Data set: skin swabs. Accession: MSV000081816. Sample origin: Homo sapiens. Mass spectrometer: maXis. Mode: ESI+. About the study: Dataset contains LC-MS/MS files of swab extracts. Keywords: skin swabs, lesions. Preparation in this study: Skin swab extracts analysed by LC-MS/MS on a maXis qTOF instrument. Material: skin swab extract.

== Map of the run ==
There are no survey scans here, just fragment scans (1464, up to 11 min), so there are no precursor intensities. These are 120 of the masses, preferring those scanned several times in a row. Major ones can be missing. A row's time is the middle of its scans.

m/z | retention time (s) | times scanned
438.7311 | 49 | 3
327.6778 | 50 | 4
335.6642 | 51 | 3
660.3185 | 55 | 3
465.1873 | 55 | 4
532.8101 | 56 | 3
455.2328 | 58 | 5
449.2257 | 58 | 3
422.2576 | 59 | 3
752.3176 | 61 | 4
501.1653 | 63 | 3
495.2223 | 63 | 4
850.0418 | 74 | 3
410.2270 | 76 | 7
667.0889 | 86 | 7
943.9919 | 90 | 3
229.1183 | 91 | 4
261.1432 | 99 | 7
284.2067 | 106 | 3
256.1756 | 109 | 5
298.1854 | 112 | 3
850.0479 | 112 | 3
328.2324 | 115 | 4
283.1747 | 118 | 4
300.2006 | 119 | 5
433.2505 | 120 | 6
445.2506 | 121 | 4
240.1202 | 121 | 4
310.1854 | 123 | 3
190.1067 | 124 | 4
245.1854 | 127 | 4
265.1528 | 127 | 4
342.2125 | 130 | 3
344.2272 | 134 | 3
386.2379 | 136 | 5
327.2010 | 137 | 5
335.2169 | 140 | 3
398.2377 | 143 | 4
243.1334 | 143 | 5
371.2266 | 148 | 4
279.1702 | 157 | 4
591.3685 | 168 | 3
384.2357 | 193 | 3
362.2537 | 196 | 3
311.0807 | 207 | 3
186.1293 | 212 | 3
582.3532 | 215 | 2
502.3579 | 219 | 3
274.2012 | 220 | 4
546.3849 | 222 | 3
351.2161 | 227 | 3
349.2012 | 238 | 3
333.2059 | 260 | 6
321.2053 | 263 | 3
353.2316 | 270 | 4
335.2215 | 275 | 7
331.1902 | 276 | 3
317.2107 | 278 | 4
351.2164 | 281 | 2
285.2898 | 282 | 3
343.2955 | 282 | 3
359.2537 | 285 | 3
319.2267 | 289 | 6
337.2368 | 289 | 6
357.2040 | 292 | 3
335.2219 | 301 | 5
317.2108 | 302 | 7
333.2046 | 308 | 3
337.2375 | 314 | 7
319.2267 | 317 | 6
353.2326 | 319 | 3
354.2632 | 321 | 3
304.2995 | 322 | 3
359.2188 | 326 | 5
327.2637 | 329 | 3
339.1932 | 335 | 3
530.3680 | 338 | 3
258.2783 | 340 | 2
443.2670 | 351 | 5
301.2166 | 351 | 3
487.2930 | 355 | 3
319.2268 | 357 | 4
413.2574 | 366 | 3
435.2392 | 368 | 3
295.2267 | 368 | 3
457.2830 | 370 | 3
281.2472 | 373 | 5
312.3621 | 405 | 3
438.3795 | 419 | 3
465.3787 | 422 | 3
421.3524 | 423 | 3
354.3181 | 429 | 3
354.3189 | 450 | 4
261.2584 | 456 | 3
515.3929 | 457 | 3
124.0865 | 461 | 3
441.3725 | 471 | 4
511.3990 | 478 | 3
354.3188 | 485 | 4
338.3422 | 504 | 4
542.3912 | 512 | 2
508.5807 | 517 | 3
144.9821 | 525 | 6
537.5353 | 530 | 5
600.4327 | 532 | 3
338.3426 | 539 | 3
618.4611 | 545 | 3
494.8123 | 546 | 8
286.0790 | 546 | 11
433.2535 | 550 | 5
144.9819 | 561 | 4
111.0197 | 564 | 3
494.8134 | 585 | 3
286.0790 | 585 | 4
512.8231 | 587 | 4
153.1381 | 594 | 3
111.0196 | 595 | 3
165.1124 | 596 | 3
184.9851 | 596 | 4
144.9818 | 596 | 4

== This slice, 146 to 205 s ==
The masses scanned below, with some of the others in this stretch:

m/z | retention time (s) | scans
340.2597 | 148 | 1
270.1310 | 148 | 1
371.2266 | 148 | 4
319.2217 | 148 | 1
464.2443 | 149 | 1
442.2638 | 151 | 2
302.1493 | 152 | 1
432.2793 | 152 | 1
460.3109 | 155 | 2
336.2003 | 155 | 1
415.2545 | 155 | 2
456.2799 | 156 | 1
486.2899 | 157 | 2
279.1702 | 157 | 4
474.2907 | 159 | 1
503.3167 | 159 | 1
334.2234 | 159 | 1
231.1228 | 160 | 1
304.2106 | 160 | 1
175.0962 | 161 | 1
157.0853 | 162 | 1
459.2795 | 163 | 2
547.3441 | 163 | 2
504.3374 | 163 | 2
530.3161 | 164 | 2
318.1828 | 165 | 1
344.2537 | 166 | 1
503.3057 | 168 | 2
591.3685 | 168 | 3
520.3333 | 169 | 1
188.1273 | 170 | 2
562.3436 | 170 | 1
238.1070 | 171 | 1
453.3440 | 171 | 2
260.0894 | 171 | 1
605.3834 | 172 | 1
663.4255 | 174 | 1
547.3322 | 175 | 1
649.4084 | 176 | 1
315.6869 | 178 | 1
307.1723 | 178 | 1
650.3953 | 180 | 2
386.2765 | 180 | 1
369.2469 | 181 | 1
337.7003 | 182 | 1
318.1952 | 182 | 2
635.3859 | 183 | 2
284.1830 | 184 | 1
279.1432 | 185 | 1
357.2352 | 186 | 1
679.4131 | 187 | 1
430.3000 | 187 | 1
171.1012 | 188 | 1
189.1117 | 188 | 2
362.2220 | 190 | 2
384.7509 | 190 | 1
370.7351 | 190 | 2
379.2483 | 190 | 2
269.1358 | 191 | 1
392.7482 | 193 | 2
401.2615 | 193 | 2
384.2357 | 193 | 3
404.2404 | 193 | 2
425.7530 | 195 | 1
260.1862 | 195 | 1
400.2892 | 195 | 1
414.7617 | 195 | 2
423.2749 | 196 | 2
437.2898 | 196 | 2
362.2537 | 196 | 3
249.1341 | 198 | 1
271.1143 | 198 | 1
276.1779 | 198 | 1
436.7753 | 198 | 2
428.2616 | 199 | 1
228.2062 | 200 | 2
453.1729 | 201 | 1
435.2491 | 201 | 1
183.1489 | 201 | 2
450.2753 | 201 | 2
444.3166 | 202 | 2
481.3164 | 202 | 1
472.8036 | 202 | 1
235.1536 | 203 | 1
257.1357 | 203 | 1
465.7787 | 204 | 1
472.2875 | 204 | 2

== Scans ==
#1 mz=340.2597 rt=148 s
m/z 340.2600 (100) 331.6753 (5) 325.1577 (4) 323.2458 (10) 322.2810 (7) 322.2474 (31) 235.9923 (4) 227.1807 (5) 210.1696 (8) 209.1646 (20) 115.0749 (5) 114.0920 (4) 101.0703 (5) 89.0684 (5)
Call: Likely formula C18H33N3O3 ([M+H]+, ion C18H34N3O3+). This scan alone may not settle the call. Confidence 0.77.
Ranked candidates for C18H33N3O3 [M+H]+: O=C1CCCCCNC(=O)CCCCCNC(=O)CCCCCN1 0.35; 1-[4,6-bis(1-hydroxypentyl)-1,3,5-triazin-2-yl]pentan-1-ol, CCCCC(O)c1nc(C(O)CCCC)nc(C(O)CCCC)n1 0.03; not listed 0.62
Peak assignments: 101.0703 = C4H9N2O+; 114.0920 = C6H12NO+; 115.0749 = C6H11O2+; 209.1646 = C12H21N2O+; 227.1807 = C17H23+; 322.2474 = C18H32N3O2+; 340.2600 = C18H34N3O3+ precursor

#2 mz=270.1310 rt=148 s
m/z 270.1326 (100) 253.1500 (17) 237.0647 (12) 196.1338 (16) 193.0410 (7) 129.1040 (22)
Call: Composition C11H21NNaO5+; not identified further. Another ion of the same compound would help confirm this.

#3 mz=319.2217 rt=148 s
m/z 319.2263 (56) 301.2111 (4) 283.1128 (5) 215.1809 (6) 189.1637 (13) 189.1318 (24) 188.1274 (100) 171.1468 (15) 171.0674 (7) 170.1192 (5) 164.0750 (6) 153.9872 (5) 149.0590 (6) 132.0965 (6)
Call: Ranked ion formulas (unconfirmed): C15H31N2O5+, score 0.42. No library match.

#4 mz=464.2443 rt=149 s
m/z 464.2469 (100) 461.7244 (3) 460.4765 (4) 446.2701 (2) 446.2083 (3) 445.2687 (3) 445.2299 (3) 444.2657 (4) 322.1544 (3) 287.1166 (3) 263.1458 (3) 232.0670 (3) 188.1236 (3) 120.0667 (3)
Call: Tentative composition C19H39NNaO10+. Another ion of the same compound would help confirm this.

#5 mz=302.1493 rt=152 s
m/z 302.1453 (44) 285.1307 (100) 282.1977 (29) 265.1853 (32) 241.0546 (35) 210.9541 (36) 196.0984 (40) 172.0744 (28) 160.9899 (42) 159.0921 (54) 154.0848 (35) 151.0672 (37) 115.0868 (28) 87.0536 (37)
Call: Small ions: 115.0868 C5H11N2O+, 87.0536 C3H7N2O+. Formula: undetermined. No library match.

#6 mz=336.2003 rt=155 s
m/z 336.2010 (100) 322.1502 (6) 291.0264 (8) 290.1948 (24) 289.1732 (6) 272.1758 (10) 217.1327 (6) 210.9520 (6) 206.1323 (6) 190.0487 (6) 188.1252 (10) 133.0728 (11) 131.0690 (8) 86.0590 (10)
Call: Mass differences fit CH2O2 to 290.1948. Small ions: 86.0590 C4H8NO+. Formula: undetermined. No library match.

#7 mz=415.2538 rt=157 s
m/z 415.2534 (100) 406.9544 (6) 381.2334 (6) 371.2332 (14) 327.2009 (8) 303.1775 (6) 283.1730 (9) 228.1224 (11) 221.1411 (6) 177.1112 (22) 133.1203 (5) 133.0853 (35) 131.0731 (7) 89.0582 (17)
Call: Likely Nonaethylene glycol, OCCOCCOCCOCCOCCOCCOCCOCCOCCO (C18H38O10, [M+H]+).

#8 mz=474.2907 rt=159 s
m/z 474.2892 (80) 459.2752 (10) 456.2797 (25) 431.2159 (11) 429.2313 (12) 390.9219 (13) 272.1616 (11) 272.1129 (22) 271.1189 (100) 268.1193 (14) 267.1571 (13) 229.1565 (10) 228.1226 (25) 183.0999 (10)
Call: Mass differences fit H2O to 456.2797, C2H7N to 429.2313. Formula: undetermined. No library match.

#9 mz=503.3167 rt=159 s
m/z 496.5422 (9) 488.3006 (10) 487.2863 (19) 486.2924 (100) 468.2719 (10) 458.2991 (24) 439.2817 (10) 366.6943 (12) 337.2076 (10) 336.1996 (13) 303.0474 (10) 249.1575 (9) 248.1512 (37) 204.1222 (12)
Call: Mass differences fit NH3 to 486.2924, CH3NO to 458.2991. Formula: undetermined. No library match.

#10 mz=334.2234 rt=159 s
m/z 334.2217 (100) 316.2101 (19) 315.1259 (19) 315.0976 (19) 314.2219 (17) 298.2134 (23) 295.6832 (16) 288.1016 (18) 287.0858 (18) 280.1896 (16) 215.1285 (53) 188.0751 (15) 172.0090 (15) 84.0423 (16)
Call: Mass differences fit H2O to 316.2101, 3 H2O to 280.1896. Formula: undetermined. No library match.

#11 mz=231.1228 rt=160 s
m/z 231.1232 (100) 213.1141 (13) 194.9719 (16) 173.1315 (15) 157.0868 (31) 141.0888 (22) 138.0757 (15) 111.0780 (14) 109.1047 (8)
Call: Tentative composition C11H19O5+.

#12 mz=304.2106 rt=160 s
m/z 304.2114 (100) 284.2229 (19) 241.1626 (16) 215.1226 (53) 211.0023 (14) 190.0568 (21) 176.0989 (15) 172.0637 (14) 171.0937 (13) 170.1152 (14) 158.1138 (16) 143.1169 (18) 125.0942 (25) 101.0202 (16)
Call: Tentative composition C15H30NO5+. This scan alone may not settle the call. Some main peaks are unassigned, so the spectrum may be mixed.

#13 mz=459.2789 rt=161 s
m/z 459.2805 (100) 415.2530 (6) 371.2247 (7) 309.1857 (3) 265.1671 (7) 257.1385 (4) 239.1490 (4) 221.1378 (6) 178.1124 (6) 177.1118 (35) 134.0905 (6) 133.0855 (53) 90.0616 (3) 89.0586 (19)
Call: Formula C20H42O11, ion [M+H]+. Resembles decaethylene glycol (C(COCCOCCOCCO)OCCOCCOCCOCCOCCOCCO) but not peak for peak; possibly an isomer.
Peak assignments: 89.0586 = C4H9O2+; 133.0855 = C6H13O3+; 177.1118 = C8H17O4+; 221.1378 = C10H21O5+; 239.1490 = C10H23O6+; 265.1671 = C12H25O6+; 371.2247 = C16H35O9+; 415.2530 = C18H39O10+; 459.2805 = C20H43O11+ precursor

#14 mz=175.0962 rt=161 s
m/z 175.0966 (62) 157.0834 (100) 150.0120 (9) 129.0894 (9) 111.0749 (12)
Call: Composition C8H15O4+; not identified further. This scan alone may not settle the call.

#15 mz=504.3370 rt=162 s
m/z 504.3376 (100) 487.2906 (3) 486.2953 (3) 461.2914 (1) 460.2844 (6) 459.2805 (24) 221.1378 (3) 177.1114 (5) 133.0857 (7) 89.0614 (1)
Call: Tentative composition C22H50NO11+. Confidence 0.50.
Ranked candidates for C22H46O11 [M+NH4]+: CCOCCOCCOCCOCCOCCOCCOCCOCCOCCOCCO 0.43; not listed 0.57
Peak assignments: 89.0614 = C4H9O2+; 133.0857 = C6H13O3+; 177.1114 = C8H17O4+; 221.1378 = C10H21O5+; 459.2805 = C20H43O11+; 504.3376 = C22H50NO11+ precursor

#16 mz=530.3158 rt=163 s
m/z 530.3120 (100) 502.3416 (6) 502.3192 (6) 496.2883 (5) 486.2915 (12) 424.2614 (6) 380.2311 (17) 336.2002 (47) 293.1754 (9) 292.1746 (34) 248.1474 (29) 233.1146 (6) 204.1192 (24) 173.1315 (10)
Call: Mass differences fit CO to 502.3192. Ranked ion formulas (unconfirmed): C27H48NO7S+, score 0.46. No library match.

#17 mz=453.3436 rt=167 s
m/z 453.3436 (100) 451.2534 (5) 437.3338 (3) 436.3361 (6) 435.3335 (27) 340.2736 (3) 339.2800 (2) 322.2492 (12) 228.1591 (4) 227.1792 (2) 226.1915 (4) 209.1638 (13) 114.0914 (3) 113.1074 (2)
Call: Composition C24H45N4O4+; not identified further. Confidence 0.98.
Peak assignments: 113.1074 = C6H13N2+; 114.0914 = C6H12NO+; 209.1638 = C12H21N2O+; 226.1915 = C12H24N3O+; 227.1792 = C17H23+; 228.1591 = C12H22NO3+; 339.2800 = C23H35N2+; 340.2736 = C22H34N3+; 435.3335 = C24H43N4O3+; 453.3436 = C24H45N4O4+ precursor

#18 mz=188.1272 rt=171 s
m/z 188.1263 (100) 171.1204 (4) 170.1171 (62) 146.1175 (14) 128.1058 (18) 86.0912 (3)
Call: Composition C9H18NO3+; not identified further. Confidence 0.99.
Peak assignments: 128.1058 = C7H14NO+; 146.1175 = C7H16NO2+; 170.1171 = C9H16NO2+; 188.1263 = C9H18NO3+ precursor

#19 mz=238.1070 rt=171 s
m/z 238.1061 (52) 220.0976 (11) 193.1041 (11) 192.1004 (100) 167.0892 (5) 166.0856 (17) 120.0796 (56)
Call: [M+H]+ of C12H15NO4; best candidate, uncertain: N-lactoyl-phenylalanine, CC(O)C(=O)NC(Cc1ccccc1)C(=O)O. Confidence 0.61.
Ranked candidates for C12H15NO4 [M+H]+: N-lactoyl-phenylalanine, CC(O)C(=O)NC(Cc1ccccc1)C(=O)O 0.61; 3-hydroxypropionyl phenylalanine, O=C(CCO)NC(Cc1ccccc1)C(=O)O 0.07; not listed 0.32
Peak assignments: 120.0796 = C8H10N+; 166.0856 = C9H12NO2+; 192.1004 = C11H14NO2+; 220.0976 = C12H14NO3+; 238.1061 = C12H16NO4+ precursor

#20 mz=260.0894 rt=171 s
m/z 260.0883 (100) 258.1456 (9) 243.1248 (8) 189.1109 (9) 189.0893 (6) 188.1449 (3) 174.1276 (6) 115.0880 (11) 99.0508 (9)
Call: Elutes with scan 19, and the two masses fit one molecule, C12H15NO4, as [M+H]+ there and [M+Na]+ here. That would make the ion C12H15NNaO4+.

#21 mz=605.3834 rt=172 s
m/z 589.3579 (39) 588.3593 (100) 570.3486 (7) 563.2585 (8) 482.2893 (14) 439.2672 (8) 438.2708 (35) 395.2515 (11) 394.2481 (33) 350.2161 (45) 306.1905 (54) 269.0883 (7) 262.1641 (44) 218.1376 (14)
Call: Composition C26H57N2O13+; not identified further. Another ion of the same compound would help confirm this. Confidence 0.92.
Peak assignments: 218.1376 = C10H20NO4+; 262.1641 = C12H24NO5+; 269.0883 = C9H17O9+; 306.1905 = C14H28NO6+; 570.3486 = C26H52NO12+; 588.3593 = C26H54NO13+; 589.3579 = C25H53N2O13+

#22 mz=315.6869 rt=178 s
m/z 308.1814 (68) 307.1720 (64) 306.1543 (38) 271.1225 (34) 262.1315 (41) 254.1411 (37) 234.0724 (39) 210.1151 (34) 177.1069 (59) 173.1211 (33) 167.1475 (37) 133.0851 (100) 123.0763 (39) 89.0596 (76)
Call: Small ions: 89.0596 C4H9O2+. Formula: undetermined. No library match.

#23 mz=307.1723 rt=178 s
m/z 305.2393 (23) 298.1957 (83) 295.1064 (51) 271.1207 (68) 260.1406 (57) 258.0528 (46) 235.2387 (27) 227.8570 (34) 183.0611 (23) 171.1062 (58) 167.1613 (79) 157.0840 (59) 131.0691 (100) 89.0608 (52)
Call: Small ions: 89.0608 C4H9O2+. Formula: undetermined. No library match.

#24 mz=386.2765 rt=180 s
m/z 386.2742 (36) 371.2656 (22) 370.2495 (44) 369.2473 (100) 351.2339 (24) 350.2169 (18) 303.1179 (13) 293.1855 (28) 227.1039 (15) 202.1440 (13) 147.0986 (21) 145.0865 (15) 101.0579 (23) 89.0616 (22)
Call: Mass differences fit NH3 to 369.2473. Ranked ion formulas (unconfirmed): C21H37N3NaO2+, score 0.21. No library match.

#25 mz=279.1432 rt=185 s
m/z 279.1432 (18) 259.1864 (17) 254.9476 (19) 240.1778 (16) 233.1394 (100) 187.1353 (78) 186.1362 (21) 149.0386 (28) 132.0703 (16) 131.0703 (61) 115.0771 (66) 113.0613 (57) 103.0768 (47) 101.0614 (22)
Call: Mass differences fit CH2O2 to 233.1394. Small ions: 113.0613 C6H9O2+, 103.0768 C5H11O2+, 101.0614 C5H9O2+. Formula: undetermined. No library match.

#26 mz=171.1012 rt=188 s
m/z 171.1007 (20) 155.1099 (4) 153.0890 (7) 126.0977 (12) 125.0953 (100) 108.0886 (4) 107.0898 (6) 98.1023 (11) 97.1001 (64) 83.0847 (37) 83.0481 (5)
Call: Composition C9H15O3+; not identified further. Confidence 0.98.
Peak assignments: 83.0481 = C5H7O+; 83.0847 = C6H11+; 97.1001 = C7H13+; 125.0953 = C8H13O+; 153.0890 = C9H13O2+; 171.1007 = C9H15O3+ precursor

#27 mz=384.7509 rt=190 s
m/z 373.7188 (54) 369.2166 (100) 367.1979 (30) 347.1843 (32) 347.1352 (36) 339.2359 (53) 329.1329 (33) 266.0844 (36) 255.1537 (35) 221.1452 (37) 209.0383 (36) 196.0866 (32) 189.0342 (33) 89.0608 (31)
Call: Small ions: 89.0608 C4H9O2+. Formula: undetermined. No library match.

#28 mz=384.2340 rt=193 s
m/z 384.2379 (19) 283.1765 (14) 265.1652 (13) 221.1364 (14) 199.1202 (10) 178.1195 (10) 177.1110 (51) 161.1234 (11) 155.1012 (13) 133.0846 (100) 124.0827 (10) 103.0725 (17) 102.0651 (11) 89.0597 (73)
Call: Likely formula C18H35NO6 ([M+Na]+, ion C18H35NNaO6+). Another ion of the same compound would help confirm this. Confidence 0.91.
Peak assignments: 89.0597 = C4H9O2+; 133.0846 = C6H13O3+; 177.1110 = C8H17O4+; 178.1195 = C9H17NNaO+; 221.1364 = C10H21O5+; 265.1652 = C12H25O6+; 384.2379 = C18H35NNaO6+ precursor

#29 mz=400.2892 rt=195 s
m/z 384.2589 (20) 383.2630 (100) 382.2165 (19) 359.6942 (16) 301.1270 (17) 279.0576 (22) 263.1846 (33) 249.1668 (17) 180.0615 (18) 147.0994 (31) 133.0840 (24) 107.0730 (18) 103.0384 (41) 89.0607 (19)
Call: Mass differences fit NH3 to 383.2630. Small ions: 103.0384 C4H7O3+, 89.0607 C4H9O2+. Formula: undetermined. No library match.

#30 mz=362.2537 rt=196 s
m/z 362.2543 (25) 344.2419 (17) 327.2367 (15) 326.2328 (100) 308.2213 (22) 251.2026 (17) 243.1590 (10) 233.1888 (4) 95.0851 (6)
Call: Appears at about the same time as scan 28, and the two masses fit one molecule, C18H35NO6, as [M+Na]+ there and [M+H]+ here. The ion is then C18H36NO6+.
Ranked candidates for C18H35NO6 [M+H]+: O=C(O)CNC(=O)CCCCCCCC(O)C(O)CCCCCCO (in silico) 0.17; not listed 0.83
Peak assignments: 95.0851 = C7H11+; 233.1888 = C16H25O+; 243.1590 = C13H23O4+; 251.2026 = C16H27O2+; 308.2213 = C18H30NO3+; 326.2328 = C18H32NO4+; 344.2419 = C18H34NO5+; 362.2543 = C18H36NO6+ precursor

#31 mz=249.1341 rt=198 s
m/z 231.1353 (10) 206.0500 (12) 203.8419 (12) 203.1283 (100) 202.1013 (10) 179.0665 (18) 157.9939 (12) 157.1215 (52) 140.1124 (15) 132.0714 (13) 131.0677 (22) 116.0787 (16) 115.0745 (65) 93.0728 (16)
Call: Mass differences fit CH2O2 to 203.1283. Ranked ion formulas (unconfirmed): C12H17N4O2+, score 0.58; C11H21O6+, score 0.38. The first would be C12H16N4O2 as [M+H]+. Under C12H17N4O2+: fragments: 203.1283 C11H15N4+, 115.0745 C6H11O2+. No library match.

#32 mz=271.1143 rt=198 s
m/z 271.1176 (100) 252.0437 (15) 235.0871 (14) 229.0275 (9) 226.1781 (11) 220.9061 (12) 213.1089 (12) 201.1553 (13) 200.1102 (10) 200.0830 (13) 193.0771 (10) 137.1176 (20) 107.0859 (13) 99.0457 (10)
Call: Small ions: 107.0859 C8H11+, 99.0457 C5H7O2+. Formula: undetermined. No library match.

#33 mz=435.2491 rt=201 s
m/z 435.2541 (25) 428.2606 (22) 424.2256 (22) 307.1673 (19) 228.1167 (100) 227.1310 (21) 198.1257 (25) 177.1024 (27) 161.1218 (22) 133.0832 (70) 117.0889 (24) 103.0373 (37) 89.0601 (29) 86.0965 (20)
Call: Small ions: 103.0373 C4H7O3+, 89.0601 C4H9O2+, 86.0965 C5H12N+. Formula: undetermined. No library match.

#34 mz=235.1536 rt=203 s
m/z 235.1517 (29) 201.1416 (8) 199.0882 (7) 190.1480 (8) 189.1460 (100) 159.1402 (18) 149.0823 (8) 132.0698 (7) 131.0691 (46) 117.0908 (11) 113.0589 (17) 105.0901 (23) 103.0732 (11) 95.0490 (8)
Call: Composition C11H23O5+; not identified further. This scan alone may not settle the call.

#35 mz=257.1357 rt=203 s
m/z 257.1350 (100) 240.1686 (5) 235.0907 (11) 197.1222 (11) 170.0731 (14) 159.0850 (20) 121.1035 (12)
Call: Composition C11H22NaO5+; not identified further. Another ion of the same compound would help confirm this.

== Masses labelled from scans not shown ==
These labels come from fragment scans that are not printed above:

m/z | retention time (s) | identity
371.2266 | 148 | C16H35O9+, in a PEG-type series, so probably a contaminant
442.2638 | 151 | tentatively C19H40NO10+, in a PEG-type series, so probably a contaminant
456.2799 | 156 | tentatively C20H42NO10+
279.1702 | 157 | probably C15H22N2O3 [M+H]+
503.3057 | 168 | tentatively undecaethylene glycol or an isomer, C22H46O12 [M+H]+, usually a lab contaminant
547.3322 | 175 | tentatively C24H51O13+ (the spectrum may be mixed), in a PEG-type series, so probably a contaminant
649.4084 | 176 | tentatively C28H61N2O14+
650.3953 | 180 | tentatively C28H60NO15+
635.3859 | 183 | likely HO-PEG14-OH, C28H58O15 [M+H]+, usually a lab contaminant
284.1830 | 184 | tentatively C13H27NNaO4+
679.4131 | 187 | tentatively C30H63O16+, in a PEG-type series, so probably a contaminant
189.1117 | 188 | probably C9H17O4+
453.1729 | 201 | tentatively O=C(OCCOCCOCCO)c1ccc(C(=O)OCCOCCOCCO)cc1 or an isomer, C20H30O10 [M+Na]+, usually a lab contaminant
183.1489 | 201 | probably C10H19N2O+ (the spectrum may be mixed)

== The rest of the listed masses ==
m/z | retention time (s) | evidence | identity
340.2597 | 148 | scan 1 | probably C18H33N3O3 [M+H]+
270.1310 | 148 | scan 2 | probably C11H21NNaO5+
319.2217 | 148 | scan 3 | unlabelled
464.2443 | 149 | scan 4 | tentatively C19H39NNaO10+
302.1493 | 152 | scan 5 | unlabelled
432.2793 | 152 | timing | probably [M+NH4]+ of the molecule that gives 415.2545 (likely Nonaethylene glycol), usually a lab contaminant
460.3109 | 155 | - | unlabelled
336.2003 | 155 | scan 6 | unlabelled
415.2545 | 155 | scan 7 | likely Nonaethylene glycol, C18H38O10 [M+H]+, usually a lab contaminant
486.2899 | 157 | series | likely a PEG-type polymer or detergent, one of a series 44.026 Da apart in neutral mass
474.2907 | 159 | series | likely a PEG-type polymer or detergent, one of a series 44.026 Da apart in neutral mass
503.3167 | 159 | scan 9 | unlabelled
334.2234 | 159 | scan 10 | unlabelled
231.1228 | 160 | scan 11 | tentatively C11H19O5+
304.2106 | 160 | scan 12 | tentatively C15H30NO5+ (the spectrum may be mixed)
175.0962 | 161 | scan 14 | probably C8H15O4+
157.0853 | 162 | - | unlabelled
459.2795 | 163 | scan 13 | tentatively decaethylene glycol or an isomer, C20H42O11 [M+H]+, usually a lab contaminant
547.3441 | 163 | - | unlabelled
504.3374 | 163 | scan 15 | tentatively C22H50NO11+
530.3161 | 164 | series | likely a PEG-type polymer or detergent, one of a series 44.026 Da apart in neutral mass
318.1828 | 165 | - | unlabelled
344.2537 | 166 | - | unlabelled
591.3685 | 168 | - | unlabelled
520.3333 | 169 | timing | probably [M+NH4]+ of the molecule that gives 503.3057 (tentatively undecaethylene glycol or an isomer), usually a lab contaminant
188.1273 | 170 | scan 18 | C9H18NO3+
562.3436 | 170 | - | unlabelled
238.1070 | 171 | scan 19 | tentatively N-lactoyl-phenylalanine, C12H15NO4 [M+H]+
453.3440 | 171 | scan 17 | C24H45N4O4+
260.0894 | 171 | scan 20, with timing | probably [M+Na]+ of the molecule that gives 238.1070 (tentatively N-lactoyl-phenylalanine)
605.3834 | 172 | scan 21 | probably C26H57N2O13+
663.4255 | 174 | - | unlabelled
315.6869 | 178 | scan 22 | unlabelled
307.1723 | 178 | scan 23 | unlabelled
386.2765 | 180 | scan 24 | unlabelled
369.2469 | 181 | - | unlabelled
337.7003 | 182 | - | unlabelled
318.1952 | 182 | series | likely a PEG-type polymer or detergent, one of a series 44.026 Da apart in neutral mass
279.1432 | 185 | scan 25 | unlabelled
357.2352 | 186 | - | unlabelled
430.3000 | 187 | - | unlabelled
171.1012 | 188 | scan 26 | C9H15O3+
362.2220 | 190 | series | likely a PEG-type polymer or detergent, one of a series 44.026 Da apart in neutral mass
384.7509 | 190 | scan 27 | unlabelled
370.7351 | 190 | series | likely a PEG-type polymer or detergent, one of a series 44.026 Da apart in neutral mass
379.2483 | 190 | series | likely a PEG-type polymer or detergent, one of a series 44.026 Da apart in neutral mass
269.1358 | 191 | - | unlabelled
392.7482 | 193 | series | likely a PEG-type polymer or detergent, one of a series 44.026 Da apart in neutral mass
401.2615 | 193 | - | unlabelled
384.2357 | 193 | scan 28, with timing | probably [M+Na]+ of the molecule that gives 362.2537 (C18H35NO6)
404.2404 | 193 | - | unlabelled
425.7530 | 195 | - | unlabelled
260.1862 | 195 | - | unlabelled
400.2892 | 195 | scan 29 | unlabelled
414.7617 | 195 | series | likely a PEG-type polymer or detergent, one of a series 44.026 Da apart in neutral mass
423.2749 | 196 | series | likely a PEG-type polymer or detergent, one of a series 44.026 Da apart in neutral mass
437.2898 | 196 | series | likely a PEG-type polymer or detergent, one of a series 44.026 Da apart in neutral mass
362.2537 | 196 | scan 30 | probably C18H35NO6 [M+H]+
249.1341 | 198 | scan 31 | unlabelled
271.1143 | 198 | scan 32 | unlabelled
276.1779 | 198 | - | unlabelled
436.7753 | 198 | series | likely a PEG-type polymer or detergent, one of a series 44.026 Da apart in neutral mass
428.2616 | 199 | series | likely a PEG-type polymer or detergent, one of a series 44.026 Da apart in neutral mass
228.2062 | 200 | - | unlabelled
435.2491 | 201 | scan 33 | unlabelled
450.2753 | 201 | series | likely a PEG-type polymer or detergent, one of a series 44.026 Da apart in neutral mass
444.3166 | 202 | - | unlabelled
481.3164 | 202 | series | likely a PEG-type polymer or detergent, one of a series 44.026 Da apart in neutral mass
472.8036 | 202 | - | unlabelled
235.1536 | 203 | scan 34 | probably C11H23O5+
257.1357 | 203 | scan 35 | probably C11H22NaO5+
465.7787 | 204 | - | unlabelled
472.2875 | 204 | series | likely a PEG-type polymer or detergent, one of a series 44.026 Da apart in neutral mass

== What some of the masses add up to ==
- At 155 s, 2 masses probably come from one molecule, likely Nonaethylene glycol (C18H38O10), usually a lab contaminant: 415.2545 [M+H]+ and 432.2793 [M+NH4]+.
- At 168 s, 2 masses probably come from one molecule, tentatively undecaethylene glycol or an isomer (C22H46O12), usually a lab contaminant: 503.3057 [M+H]+ and 520.3333 [M+NH4]+.
- At 171 s, 2 masses probably come from one molecule, tentatively N-lactoyl-phenylalanine (C12H15NO4): 238.1070 [M+H]+ and 260.0894 [M+Na]+.
- At 196 s, 2 masses probably come from one molecule, C18H35NO6: 362.2537 [M+H]+ and 384.2357 [M+Na]+.